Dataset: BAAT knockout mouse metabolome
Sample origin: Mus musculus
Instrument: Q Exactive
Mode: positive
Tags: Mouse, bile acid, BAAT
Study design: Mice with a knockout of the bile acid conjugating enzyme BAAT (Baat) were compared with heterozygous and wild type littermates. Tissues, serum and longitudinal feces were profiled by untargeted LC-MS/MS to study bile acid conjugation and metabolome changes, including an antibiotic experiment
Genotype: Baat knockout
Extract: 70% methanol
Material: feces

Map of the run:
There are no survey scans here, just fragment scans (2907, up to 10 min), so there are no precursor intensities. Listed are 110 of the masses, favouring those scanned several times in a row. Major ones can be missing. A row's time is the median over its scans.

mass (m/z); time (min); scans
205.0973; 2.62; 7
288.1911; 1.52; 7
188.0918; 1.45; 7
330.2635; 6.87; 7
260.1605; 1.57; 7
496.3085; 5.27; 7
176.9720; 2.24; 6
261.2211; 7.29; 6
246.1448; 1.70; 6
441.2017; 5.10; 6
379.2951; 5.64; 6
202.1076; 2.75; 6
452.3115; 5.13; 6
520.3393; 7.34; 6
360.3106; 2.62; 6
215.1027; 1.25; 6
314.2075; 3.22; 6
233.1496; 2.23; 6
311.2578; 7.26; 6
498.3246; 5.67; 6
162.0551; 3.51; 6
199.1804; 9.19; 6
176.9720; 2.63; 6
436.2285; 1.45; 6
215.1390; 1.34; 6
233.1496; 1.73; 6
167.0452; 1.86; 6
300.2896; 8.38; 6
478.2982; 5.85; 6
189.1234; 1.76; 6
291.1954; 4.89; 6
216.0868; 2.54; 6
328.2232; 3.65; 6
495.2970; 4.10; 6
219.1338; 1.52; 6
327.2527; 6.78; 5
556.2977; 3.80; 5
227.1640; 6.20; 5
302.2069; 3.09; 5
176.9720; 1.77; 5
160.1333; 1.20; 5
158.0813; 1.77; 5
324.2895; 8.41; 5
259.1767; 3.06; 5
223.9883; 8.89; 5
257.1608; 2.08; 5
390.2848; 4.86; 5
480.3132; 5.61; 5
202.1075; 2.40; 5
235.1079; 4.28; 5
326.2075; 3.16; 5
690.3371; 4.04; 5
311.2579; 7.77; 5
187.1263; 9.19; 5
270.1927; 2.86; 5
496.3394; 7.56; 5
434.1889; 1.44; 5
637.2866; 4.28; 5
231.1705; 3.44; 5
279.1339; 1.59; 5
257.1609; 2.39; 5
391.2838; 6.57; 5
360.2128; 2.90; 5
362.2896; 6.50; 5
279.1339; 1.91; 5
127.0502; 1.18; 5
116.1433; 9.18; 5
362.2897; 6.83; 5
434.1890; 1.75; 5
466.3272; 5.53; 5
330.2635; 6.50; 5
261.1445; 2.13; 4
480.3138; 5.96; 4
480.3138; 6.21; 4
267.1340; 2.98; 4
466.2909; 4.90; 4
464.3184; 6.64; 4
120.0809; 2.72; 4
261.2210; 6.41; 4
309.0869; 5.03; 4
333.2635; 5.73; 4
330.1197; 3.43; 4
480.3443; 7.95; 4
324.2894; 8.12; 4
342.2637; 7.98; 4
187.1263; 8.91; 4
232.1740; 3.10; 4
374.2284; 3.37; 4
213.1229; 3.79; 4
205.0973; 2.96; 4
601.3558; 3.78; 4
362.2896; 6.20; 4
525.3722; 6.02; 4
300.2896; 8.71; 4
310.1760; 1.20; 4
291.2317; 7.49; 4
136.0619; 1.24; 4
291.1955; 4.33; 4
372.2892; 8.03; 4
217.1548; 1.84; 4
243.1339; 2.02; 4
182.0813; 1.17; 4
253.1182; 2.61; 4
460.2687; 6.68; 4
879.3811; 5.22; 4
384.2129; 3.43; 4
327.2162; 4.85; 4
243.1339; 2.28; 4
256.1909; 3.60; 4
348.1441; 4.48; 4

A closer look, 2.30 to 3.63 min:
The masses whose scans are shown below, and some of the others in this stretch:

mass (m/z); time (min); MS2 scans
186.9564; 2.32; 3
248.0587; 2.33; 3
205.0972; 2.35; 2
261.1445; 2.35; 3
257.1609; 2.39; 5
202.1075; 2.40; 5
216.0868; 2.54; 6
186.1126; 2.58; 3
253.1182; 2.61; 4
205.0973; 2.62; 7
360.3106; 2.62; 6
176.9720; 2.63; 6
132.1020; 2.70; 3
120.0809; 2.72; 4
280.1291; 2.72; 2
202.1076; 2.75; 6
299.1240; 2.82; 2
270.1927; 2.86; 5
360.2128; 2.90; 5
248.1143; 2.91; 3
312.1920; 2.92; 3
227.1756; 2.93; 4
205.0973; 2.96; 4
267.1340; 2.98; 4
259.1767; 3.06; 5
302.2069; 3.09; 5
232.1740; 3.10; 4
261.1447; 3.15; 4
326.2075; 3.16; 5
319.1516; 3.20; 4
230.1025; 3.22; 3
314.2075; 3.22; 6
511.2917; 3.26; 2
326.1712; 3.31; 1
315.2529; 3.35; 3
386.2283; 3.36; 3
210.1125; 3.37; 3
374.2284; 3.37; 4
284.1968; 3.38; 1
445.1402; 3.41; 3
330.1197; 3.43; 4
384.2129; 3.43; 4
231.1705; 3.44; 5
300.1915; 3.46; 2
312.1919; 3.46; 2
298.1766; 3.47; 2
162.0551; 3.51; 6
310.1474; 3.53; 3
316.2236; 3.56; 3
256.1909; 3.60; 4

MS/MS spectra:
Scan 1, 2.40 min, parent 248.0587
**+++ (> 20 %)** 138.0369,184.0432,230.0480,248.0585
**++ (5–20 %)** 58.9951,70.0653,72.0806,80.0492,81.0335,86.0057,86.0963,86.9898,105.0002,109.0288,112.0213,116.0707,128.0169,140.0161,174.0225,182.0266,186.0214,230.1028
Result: Ion C9H14NO5S+, likely [M+H]+ of C9H13NO5S; structure open.
Annotated peaks:
  m/z 58.9951 C2H3S+
  m/z 70.0653 C4H8N+
  m/z 72.0806 C4H10N+
  m/z 80.0492 C5H6N+
  m/z 81.0335 C5H5O+
  m/z 86.0057 C3H4NS+
  m/z 86.0963 C5H12N+
  m/z 86.9898 C3H3OS+
  m/z 105.0002 C3H5O2S+
  m/z 109.0288 C6H5O2+
  m/z 112.0213 C5H6NS+
  m/z 116.0707 C5H10NO2+
  m/z 128.0169 C5H6NOS+
  m/z 138.0369 C7H8NS+
  m/z 140.0161 C6H6NOS+
  m/z 174.0225 C6H8NO3S+
  m/z 182.0266 C8H8NO2S+
  m/z 184.0432 C8H10NO2S+
  m/z 186.0214 C7H8NO3S+
  m/z 230.0480 C9H12NO4S+
  m/z 248.0585 precursor

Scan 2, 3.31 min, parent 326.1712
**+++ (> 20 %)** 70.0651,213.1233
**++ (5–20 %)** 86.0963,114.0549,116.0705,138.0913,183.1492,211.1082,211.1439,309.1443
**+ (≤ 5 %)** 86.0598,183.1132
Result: Ion C15H24N3O5+, likely [M+H]+ of C15H23N3O5; structure open.
Annotated peaks:
  m/z 70.0651 C4H8N+
  m/z 86.0598 C4H8NO+
  m/z 86.0963 C5H12N+
  m/z 114.0549 C5H8NO2+
  m/z 116.0705 C5H10NO2+
  m/z 138.0913 C8H12NO+
  m/z 183.1132 C9H15N2O2+
  m/z 183.1492 C10H19N2O+
  m/z 211.1082 C10H15N2O3+
  m/z 211.1439 C11H19N2O2+
  m/z 213.1233 C10H17N2O3+
  m/z 309.1443 C15H21N2O5+

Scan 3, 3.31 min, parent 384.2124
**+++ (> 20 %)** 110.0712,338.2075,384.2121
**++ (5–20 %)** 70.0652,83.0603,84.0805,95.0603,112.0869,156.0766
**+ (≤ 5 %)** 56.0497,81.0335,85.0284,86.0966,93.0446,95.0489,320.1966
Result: Ion C18H30N3O6+, likely [M+H]+ of C18H29N3O6; structure open.
Annotated peaks:
  m/z 56.0497 C3H6N+
  m/z 70.0652 C4H8N+
  m/z 81.0335 C5H5O+
  m/z 83.0603 C4H7N2+
  m/z 84.0805 C5H10N+
  m/z 85.0284 C4H5O2+
  m/z 86.0966 C5H12N+
  m/z 93.0446 C5H5N2+
  m/z 95.0489 C6H7O+
  m/z 95.0603 C5H7N2+
  m/z 110.0712 C5H8N3+
  m/z 112.0869 C5H10N3+
  m/z 156.0766 C6H10N3O2+
  m/z 320.1966 C17H26N3O3+
  m/z 338.2075 C17H28N3O4+
  m/z 384.2121 precursor
Possible structures for C18H29N3O6 [M+H]+ (probability):
  O=C(O)CCCCCCCCCC(O)C(=O)NC(Cc1cnc[nH]1)C(=O)O (in silico) 12%
  O=C(CCCCCCCC(=O)OCCCO)NC(Cc1c[nH]cn1)C(=O)O (in silico) 3%
  not listed 85%

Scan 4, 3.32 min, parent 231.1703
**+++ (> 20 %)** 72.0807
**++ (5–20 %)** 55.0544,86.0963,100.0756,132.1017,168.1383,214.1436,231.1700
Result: Ion C11H23N2O3+, likely [M+H]+ of C11H22N2O3; structure open. Likely class: Carboxylic acids and derivatives.
Annotated peaks:
  m/z 55.0544 C4H7+
  m/z 72.0807 C4H10N+
  m/z 86.0963 C5H12N+
  m/z 100.0756 C5H10NO+
  m/z 132.1017 C6H14NO2+
  m/z 168.1383 C10H18NO+
  m/z 214.1436 C11H20NO3+
  m/z 231.1700 precursor
Possible structures for C11H22N2O3 [M+H]+ (probability):
  Valylleucine, CC(C)CC(NC(=O)C(N)C(C)C)C(=O)O 15%
  ValylIsoleucine, CCC(C)C(NC(=O)C(N)C(C)C)C(=O)O 9%
  not listed 76%

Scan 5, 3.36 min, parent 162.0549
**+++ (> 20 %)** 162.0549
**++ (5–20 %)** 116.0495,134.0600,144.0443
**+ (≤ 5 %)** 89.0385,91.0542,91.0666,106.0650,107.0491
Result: Composition C9H8NO2+; not identified further. Likely class: Quinolines and derivatives.
Annotated peaks:
  m/z 89.0385 C7H5+
  m/z 91.0542 C7H7+
  m/z 106.0650 C7H8N+
  m/z 107.0491 C7H7O+
  m/z 116.0495 C8H6N+
  m/z 134.0600 C8H8NO+
  m/z 144.0443 C9H6NO+
  m/z 162.0549 precursor

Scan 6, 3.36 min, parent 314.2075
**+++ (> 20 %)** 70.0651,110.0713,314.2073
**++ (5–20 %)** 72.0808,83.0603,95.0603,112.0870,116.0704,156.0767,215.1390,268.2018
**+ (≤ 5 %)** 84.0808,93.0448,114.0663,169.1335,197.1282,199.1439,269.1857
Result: Level 3: related to the [M+H]+ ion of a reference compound, CCCCCCCCC(=O)NC(Cc1c[nH]cn1)C(=O)O, with +H2O (+18.0106 Da). Ion formula C15H28N3O4+. Treat the relationship as a lead only.
Annotated peaks:
  m/z 70.0651 C4H8N+
  m/z 72.0808 C4H10N+
  m/z 83.0603 C4H7N2+
  m/z 84.0808 C5H10N+
  m/z 93.0448 C5H5N2+
  m/z 95.0603 C5H7N2+
  m/z 110.0713 C5H8N3+
  m/z 112.0870 C5H10N3+
  m/z 116.0704 C5H10NO2+
  m/z 156.0767 C6H10N3O2+
  m/z 268.2018 C14H26N3O2+
  m/z 269.1857 C14H25N2O3+
  m/z 314.2073 precursor

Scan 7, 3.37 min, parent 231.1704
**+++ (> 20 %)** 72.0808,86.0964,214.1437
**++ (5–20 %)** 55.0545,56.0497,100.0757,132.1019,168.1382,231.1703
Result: Ion C11H23N2O3+, likely [M+H]+ of C11H22N2O3; structure open. Likely class: Carboxylic acids and derivatives.
Annotated peaks:
  m/z 55.0545 C4H7+
  m/z 56.0497 C3H6N+
  m/z 72.0808 C4H10N+
  m/z 86.0964 C5H12N+
  m/z 100.0757 C5H10NO+
  m/z 132.1019 C6H14NO2+
  m/z 168.1382 C10H18NO+
  m/z 214.1437 C11H20NO3+
  m/z 231.1703 precursor
Possible structures for C11H22N2O3 [M+H]+ (probability):
  Valylleucine, CC(C)CC(NC(=O)C(N)C(C)C)C(=O)O 15%
  ValylIsoleucine, CCC(C)C(NC(=O)C(N)C(C)C)C(=O)O 9%
  not listed 76%

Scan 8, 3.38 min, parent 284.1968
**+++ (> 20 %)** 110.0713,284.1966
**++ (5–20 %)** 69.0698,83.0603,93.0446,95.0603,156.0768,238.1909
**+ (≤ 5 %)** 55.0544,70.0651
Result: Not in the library, but it fragments like a known compound (CCCCCC(CC)NC(Cc1cnc[nH]1)C(=O)O) offset by +15.9949 = +O. Formula C14H25N3O3, [M+H]+. Suggests an extra oxygen (hydroxylated or oxidized form). Treat the relationship as a lead only.
Annotated peaks:
  m/z 83.0603 C4H7N2+
  m/z 93.0446 C5H5N2+
  m/z 95.0603 C5H7N2+
  m/z 110.0713 C5H8N3+
  m/z 156.0768 C6H10N3O2+
  m/z 238.1909 C13H24N3O+
  m/z 284.1966 precursor

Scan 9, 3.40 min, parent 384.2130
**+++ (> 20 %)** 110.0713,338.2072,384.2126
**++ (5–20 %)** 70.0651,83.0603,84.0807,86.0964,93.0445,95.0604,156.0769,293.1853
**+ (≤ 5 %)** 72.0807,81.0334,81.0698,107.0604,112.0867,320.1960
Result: Ion C18H30N3O6+, likely [M+H]+ of C18H29N3O6; structure open.
Annotated peaks:
  m/z 70.0651 C4H8N+
  m/z 72.0807 C4H10N+
  m/z 81.0334 C5H5O+
  m/z 81.0698 C6H9+
  m/z 83.0603 C4H7N2+
  m/z 84.0807 C5H10N+
  m/z 86.0964 C5H12N+
  m/z 93.0445 C5H5N2+
  m/z 95.0604 C5H7N2+
  m/z 107.0604 C6H7N2+
  m/z 110.0713 C5H8N3+
  m/z 112.0867 C5H10N3+
  m/z 156.0769 C6H10N3O2+
  m/z 293.1853 C16H25N2O3+
  m/z 320.1960 C17H26N3O3+
  m/z 338.2072 C17H28N3O4+
  m/z 384.2126 precursor
Possible structures for C18H29N3O6 [M+H]+ (probability):
  O=C(O)CCCCCCCCCC(O)C(=O)NC(Cc1cnc[nH]1)C(=O)O (in silico) 12%
  O=C(CCCCCCCC(=O)OCCCO)NC(Cc1c[nH]cn1)C(=O)O (in silico) 3%
  not listed 85%

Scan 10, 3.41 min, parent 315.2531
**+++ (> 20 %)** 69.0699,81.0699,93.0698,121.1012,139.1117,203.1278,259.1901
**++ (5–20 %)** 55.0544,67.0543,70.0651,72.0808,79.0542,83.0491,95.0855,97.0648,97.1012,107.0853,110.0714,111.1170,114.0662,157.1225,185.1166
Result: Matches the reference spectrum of Dibutyl sebacate. Formula C18H34O4, ion [M+H]+, structure CCCCOC(=O)CCCCCCCCC(=O)OCCCC. Compound class: Lipids and lipid-like molecules / Fatty Acyls.
Annotated peaks:
  m/z 55.0544 C4H7+
  m/z 67.0543 C5H7+
  m/z 69.0699 C5H9+
  m/z 79.0542 C6H7+
  m/z 81.0699 C6H9+
  m/z 83.0491 C5H7O+
  m/z 93.0698 C7H9+
  m/z 95.0855 C7H11+
  m/z 97.0648 C6H9O+
  m/z 97.1012 C7H13+
  m/z 107.0853 C8H11+
  m/z 111.1170 C8H15+
  m/z 121.1012 C9H13+
  m/z 139.1117 C9H15O+
  m/z 157.1225 C9H17O2+
  m/z 185.1166 C10H17O3+
  m/z 203.1278 C10H19O4+
  m/z 259.1901 C14H27O4+

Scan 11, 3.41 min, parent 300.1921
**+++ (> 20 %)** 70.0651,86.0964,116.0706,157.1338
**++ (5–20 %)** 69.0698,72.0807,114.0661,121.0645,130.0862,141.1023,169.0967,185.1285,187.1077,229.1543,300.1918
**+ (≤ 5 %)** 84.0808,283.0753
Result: Ion C14H26N3O4+, likely [M+H]+ of C14H25N3O4; structure open. Likely class: Carboxylic acids and derivatives.
Annotated peaks:
  m/z 69.0698 C5H9+
  m/z 70.0651 C4H8N+
  m/z 72.0807 C4H10N+
  m/z 84.0808 C5H10N+
  m/z 86.0964 C5H12N+
  m/z 114.0661 C4H8N3O+
  m/z 116.0706 C5H10NO2+
  m/z 121.0645 C8H9O+
  m/z 130.0862 C6H12NO2+
  m/z 141.1023 C7H13N2O+
  m/z 157.1338 C8H17N2O+
  m/z 169.0967 C8H13N2O2+
  m/z 185.1285 C9H17N2O2+
  m/z 187.1077 C8H15N2O3+
  m/z 229.1543 C11H21N2O3+
  m/z 300.1918 precursor
Possible structures for C14H25N3O4 [M+H]+ (probability):
  Ala-Ile-Pro, CCC(C)C(NC(=O)C(C)N)C(=O)N1CCCC1C(=O)O 20%
  Ala-Leu-Pro, CC(C)CC(NC(=O)C(C)N)C(=O)N1CCCC1C(=O)O 7%
  not listed 73%

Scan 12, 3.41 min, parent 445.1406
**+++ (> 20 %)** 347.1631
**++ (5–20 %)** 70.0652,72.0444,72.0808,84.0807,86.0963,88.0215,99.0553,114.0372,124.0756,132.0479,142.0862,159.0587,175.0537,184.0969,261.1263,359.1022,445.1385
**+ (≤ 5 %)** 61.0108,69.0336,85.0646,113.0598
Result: Ion C15H30N2O9PS+, likely [M+H]+ of C15H29N2O9PS; structure open. Likely class: Carboxylic acids and derivatives.
Annotated peaks:
  m/z 61.0108 C2H5S+
  m/z 69.0336 C4H5O+
  m/z 70.0652 C4H8N+
  m/z 72.0444 C3H6NO+
  m/z 72.0808 C4H10N+
  m/z 84.0807 C5H10N+
  m/z 85.0646 C5H9O+
  m/z 86.0963 C5H12N+
  m/z 88.0215 C3H6NS+
  m/z 99.0553 C4H7N2O+
  m/z 113.0598 C6H9O2+
  m/z 114.0372 C5H8NS+
  m/z 124.0756 C7H10NO+
  m/z 132.0479 C5H10NOS+
  m/z 142.0862 C7H12NO2+
  m/z 159.0587 C6H11N2OS+
  m/z 184.0969 C9H14NO3+
  m/z 261.1263 C11H21N2O3S+
  m/z 347.1631 C15H27N2O5S+
  m/z 445.1385 precursor

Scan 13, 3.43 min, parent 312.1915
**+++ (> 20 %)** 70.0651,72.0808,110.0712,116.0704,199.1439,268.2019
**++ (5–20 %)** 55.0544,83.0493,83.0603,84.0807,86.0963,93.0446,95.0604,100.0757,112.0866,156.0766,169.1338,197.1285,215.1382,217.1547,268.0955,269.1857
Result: Composition C15H26N3O4+; not identified further. Another ion of the same compound would help confirm this.
Annotated peaks:
  m/z 55.0544 C4H7+
  m/z 70.0651 C4H8N+
  m/z 72.0808 C4H10N+
  m/z 83.0493 C5H7O+
  m/z 83.0603 C4H7N2+
  m/z 84.0807 C5H10N+
  m/z 86.0963 C5H12N+
  m/z 93.0446 C5H5N2+
  m/z 95.0604 C5H7N2+
  m/z 100.0757 C5H10NO+
  m/z 110.0712 C5H8N3+
  m/z 112.0866 C5H10N3+
  m/z 116.0704 C5H10NO2+
  m/z 156.0766 C6H10N3O2+
  m/z 169.1338 C9H17N2O+
  m/z 197.1285 C10H17N2O2+
  m/z 199.1439 C10H19N2O2+
  m/z 215.1382 C10H19N2O3+
  m/z 217.1547 C10H21N2O3+
  m/z 268.2019 C14H26N3O2+
  m/z 269.1857 C14H25N2O3+

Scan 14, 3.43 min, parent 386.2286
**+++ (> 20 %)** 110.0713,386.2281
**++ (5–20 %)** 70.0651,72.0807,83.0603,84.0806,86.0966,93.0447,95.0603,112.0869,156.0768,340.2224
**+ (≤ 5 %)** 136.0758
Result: Ion formula probably C18H32N3O6+. Likely class: Carboxylic acids and derivatives.
Annotated peaks:
  m/z 70.0651 C4H8N+
  m/z 72.0807 C4H10N+
  m/z 83.0603 C4H7N2+
  m/z 84.0806 C5H10N+
  m/z 86.0966 C5H12N+
  m/z 93.0447 C5H5N2+
  m/z 95.0603 C5H7N2+
  m/z 110.0713 C5H8N3+
  m/z 112.0869 C5H10N3+
  m/z 136.0758 C8H10NO+
  m/z 156.0768 C6H10N3O2+
  m/z 340.2224 C17H30N3O4+
  m/z 386.2281 precursor

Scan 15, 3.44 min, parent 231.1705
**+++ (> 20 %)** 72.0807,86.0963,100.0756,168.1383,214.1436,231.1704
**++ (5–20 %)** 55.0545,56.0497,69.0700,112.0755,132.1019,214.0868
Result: Ion C11H23N2O3+, likely [M+H]+ of C11H22N2O3; structure open. Likely class: Carboxylic acids and derivatives.
Annotated peaks:
  m/z 55.0545 C4H7+
  m/z 56.0497 C3H6N+
  m/z 69.0700 C5H9+
  m/z 72.0807 C4H10N+
  m/z 86.0963 C5H12N+
  m/z 100.0756 C5H10NO+
  m/z 112.0755 C6H10NO+
  m/z 132.1019 C6H14NO2+
  m/z 168.1383 C10H18NO+
  m/z 214.1436 C11H20NO3+
  m/z 231.1704 precursor
Possible structures for C11H22N2O3 [M+H]+ (probability):
  Valylleucine, CC(C)CC(NC(=O)C(N)C(C)C)C(=O)O 15%
  ValylIsoleucine, CCC(C)C(NC(=O)C(N)C(C)C)C(=O)O 9%
  not listed 76%

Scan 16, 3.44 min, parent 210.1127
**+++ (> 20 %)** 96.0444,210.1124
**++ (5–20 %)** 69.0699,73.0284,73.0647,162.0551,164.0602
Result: Ion formula probably C11H16NO3+.
Annotated peaks:
  m/z 69.0699 C5H9+
  m/z 73.0284 C3H5O2+
  m/z 73.0647 C4H9O+
  m/z 96.0444 C5H6NO+
  m/z 162.0551 C9H8NO2+
  m/z 210.1124 precursor
Possible structures for C11H15NO3 [M+H]+ (probability):
  2-(3-hydroxypyridin-1-ium-1-yl)-4-methylpentanoate, CC(C)CC(C(=O)[O-])[n+]1cccc(O)c1 14%
  not listed 86%

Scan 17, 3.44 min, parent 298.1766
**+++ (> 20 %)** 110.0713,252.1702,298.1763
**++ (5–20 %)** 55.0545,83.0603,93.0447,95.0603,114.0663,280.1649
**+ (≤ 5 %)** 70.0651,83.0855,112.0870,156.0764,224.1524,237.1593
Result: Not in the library, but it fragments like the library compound (CCCCCCCCC(=O)NC(Cc1c[nH]cn1)C(=O)O) offset by +1.9793 = +O -CH2. Formula C14H23N3O4, [M+H]+. The link is tentative.
Annotated peaks:
  m/z 55.0545 C4H7+
  m/z 70.0651 C4H8N+
  m/z 83.0603 C4H7N2+
  m/z 83.0855 C6H11+
  m/z 93.0447 C5H5N2+
  m/z 95.0603 C5H7N2+
  m/z 110.0713 C5H8N3+
  m/z 112.0870 C5H10N3+
  m/z 114.0663 C4H8N3O+
  m/z 156.0764 C6H10N3O2+
  m/z 237.1593 C13H21N2O2+
  m/z 252.1702 C13H22N3O2+
  m/z 298.1763 precursor

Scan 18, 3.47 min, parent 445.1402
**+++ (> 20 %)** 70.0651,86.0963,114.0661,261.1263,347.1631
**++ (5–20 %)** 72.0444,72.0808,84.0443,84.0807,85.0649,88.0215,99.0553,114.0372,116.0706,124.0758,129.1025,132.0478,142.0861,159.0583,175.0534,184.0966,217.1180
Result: Ion C15H30N2O9PS+, likely [M+H]+ of C15H29N2O9PS; structure open. Likely class: Carboxylic acids and derivatives.
Annotated peaks:
  m/z 70.0651 C4H8N+
  m/z 72.0444 C3H6NO+
  m/z 72.0808 C4H10N+
  m/z 84.0443 C4H6NO+
  m/z 84.0807 C5H10N+
  m/z 85.0649 C5H9O+
  m/z 86.0963 C5H12N+
  m/z 88.0215 C3H6NS+
  m/z 99.0553 C4H7N2O+
  m/z 114.0372 C5H8NS+
  m/z 124.0758 C7H10NO+
  m/z 129.1025 C6H13N2O+
  m/z 132.0478 C5H10NOS+
  m/z 142.0861 C7H12NO2+
  m/z 159.0583 C6H11N2OS+
  m/z 184.0966 C9H14NO3+
  m/z 261.1263 C11H21N2O3S+
  m/z 347.1631 C15H27N2O5S+

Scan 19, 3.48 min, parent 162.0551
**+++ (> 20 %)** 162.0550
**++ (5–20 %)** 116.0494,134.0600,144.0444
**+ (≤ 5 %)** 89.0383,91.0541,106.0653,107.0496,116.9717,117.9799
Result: Composition C9H8NO2+; not identified further. Likely class: Quinolines and derivatives.
Annotated peaks:
  m/z 89.0383 C7H5+
  m/z 91.0541 C7H7+
  m/z 106.0653 C7H8N+
  m/z 107.0496 C7H7O+
  m/z 116.0494 C8H6N+
  m/z 134.0600 C8H8NO+
  m/z 144.0444 C9H6NO+
  m/z 162.0550 precursor

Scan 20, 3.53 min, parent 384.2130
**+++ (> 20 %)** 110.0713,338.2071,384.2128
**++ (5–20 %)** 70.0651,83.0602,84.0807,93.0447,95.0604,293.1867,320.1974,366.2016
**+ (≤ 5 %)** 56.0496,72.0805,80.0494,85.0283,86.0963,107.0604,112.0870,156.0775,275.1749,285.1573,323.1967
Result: Ion C18H30N3O6+, likely [M+H]+ of C18H29N3O6; structure open.
Annotated peaks:
  m/z 56.0496 C3H6N+
  m/z 70.0651 C4H8N+
  m/z 72.0805 C4H10N+
  m/z 80.0494 C5H6N+
  m/z 83.0602 C4H7N2+
  m/z 84.0807 C5H10N+
  m/z 85.0283 C4H5O2+
  m/z 86.0963 C5H12N+
  m/z 93.0447 C5H5N2+
  m/z 95.0604 C5H7N2+
  m/z 107.0604 C6H7N2+
  m/z 110.0713 C5H8N3+
  m/z 112.0870 C5H10N3+
  m/z 156.0775 C6H10N3O2+
  m/z 275.1749 C16H23N2O2+
  m/z 293.1867 C16H25N2O3+
  m/z 320.1974 C17H26N3O3+
  m/z 323.1967 C17H27N2O4+
  m/z 338.2071 C17H28N3O4+
  m/z 366.2016 C18H28N3O5+
  m/z 384.2128 precursor
Possible structures for C18H29N3O6 [M+H]+ (probability):
  O=C(O)CCCCCCCCCC(O)C(=O)NC(Cc1cnc[nH]1)C(=O)O (in silico) 12%
  O=C(CCCCCCCC(=O)OCCCO)NC(Cc1c[nH]cn1)C(=O)O (in silico) 3%
  not listed 85%

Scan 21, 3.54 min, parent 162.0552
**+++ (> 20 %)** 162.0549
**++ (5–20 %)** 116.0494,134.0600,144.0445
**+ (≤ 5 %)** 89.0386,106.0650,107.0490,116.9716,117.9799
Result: Composition C9H8NO2+; not identified further. Likely class: Quinolines and derivatives.
Annotated peaks:
  m/z 89.0386 C7H5+
  m/z 106.0650 C7H8N+
  m/z 107.0490 C7H7O+
  m/z 116.0494 C8H6N+
  m/z 134.0600 C8H8NO+
  m/z 144.0445 C9H6NO+
  m/z 162.0549 precursor

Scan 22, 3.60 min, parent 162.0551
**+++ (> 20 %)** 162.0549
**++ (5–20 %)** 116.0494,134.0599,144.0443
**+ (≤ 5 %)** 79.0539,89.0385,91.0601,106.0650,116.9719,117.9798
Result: Ion C9H8NO2+, likely [M+H]+ of C9H7NO2; structure open. Likely class: Quinolines and derivatives.
Annotated peaks:
  m/z 79.0539 C6H7+
  m/z 89.0385 C7H5+
  m/z 106.0650 C7H8N+
  m/z 116.0494 C8H6N+
  m/z 134.0599 C8H8NO+
  m/z 144.0443 C9H6NO+
  m/z 162.0549 precursor
Possible structures for C9H7NO2 [M+H]+ (probability):
  Quinoline-4,8-diol, Oc1ccnc2c(O)cccc12 6%
  quinoline-2,6-diol, Oc1ccc2nc(O)ccc2c1 5%
  1,5-isoquinolinediol, O=c1[nH]ccc2c(O)cccc12 4%
  4,6-Dihydroxyquinoline, O=c1cc[nH]c2ccc(O)cc12 4%
  not listed 81%

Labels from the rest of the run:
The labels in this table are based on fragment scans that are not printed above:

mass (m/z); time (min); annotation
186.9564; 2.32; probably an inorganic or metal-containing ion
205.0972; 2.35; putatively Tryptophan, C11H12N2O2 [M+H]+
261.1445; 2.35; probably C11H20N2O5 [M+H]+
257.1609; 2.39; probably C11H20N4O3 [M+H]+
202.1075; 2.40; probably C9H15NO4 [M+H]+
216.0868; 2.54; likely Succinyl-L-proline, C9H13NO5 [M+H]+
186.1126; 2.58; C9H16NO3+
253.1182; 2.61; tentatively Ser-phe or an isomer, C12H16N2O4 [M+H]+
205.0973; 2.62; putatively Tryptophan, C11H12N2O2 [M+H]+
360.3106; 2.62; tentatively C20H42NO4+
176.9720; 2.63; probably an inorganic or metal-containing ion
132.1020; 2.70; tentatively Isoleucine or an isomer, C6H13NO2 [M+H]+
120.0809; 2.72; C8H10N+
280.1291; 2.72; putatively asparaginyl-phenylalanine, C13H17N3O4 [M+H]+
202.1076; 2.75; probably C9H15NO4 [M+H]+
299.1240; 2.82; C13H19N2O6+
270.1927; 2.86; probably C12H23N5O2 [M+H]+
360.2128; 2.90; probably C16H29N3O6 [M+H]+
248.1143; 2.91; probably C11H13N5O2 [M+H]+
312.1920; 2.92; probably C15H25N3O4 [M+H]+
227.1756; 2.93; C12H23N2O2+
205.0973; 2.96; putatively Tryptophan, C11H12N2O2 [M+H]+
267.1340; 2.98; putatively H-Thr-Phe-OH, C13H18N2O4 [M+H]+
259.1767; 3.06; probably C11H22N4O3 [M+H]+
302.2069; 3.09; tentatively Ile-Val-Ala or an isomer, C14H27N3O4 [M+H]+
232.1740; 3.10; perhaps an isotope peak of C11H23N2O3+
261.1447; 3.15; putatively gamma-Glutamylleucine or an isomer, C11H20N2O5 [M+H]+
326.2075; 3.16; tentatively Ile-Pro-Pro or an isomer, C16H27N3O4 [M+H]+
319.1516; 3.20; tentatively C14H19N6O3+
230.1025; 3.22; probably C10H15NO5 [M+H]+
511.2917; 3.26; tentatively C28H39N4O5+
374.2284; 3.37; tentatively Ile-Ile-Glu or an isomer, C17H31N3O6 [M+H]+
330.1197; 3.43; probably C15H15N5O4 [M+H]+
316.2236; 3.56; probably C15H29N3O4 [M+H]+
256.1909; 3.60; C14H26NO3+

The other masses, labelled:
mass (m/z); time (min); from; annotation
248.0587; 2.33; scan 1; probably C9H13NO5S [M+H]+
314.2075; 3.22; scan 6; C15H28N3O4+
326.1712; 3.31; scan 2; probably C15H23N3O5 [M+H]+
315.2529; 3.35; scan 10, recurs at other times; putatively Dibutyl sebacate, C18H34O4 [M+H]+, usually a lab contaminant (perhaps background, or a peak's tail)
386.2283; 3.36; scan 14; tentatively C18H32N3O6+
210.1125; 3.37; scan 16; tentatively C11H16NO3+
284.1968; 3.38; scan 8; probably C14H25N3O3 [M+H]+
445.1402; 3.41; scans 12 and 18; probably C15H29N2O9PS [M+H]+
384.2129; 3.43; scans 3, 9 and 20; probably C18H29N3O6 [M+H]+
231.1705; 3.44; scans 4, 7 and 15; probably C11H22N2O3 [M+H]+
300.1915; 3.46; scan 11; probably C14H25N3O4 [M+H]+
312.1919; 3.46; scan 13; probably C15H26N3O4+
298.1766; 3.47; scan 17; probably C14H23N3O4 [M+H]+
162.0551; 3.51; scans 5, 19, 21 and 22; probably C9H7NO2 [M+H]+
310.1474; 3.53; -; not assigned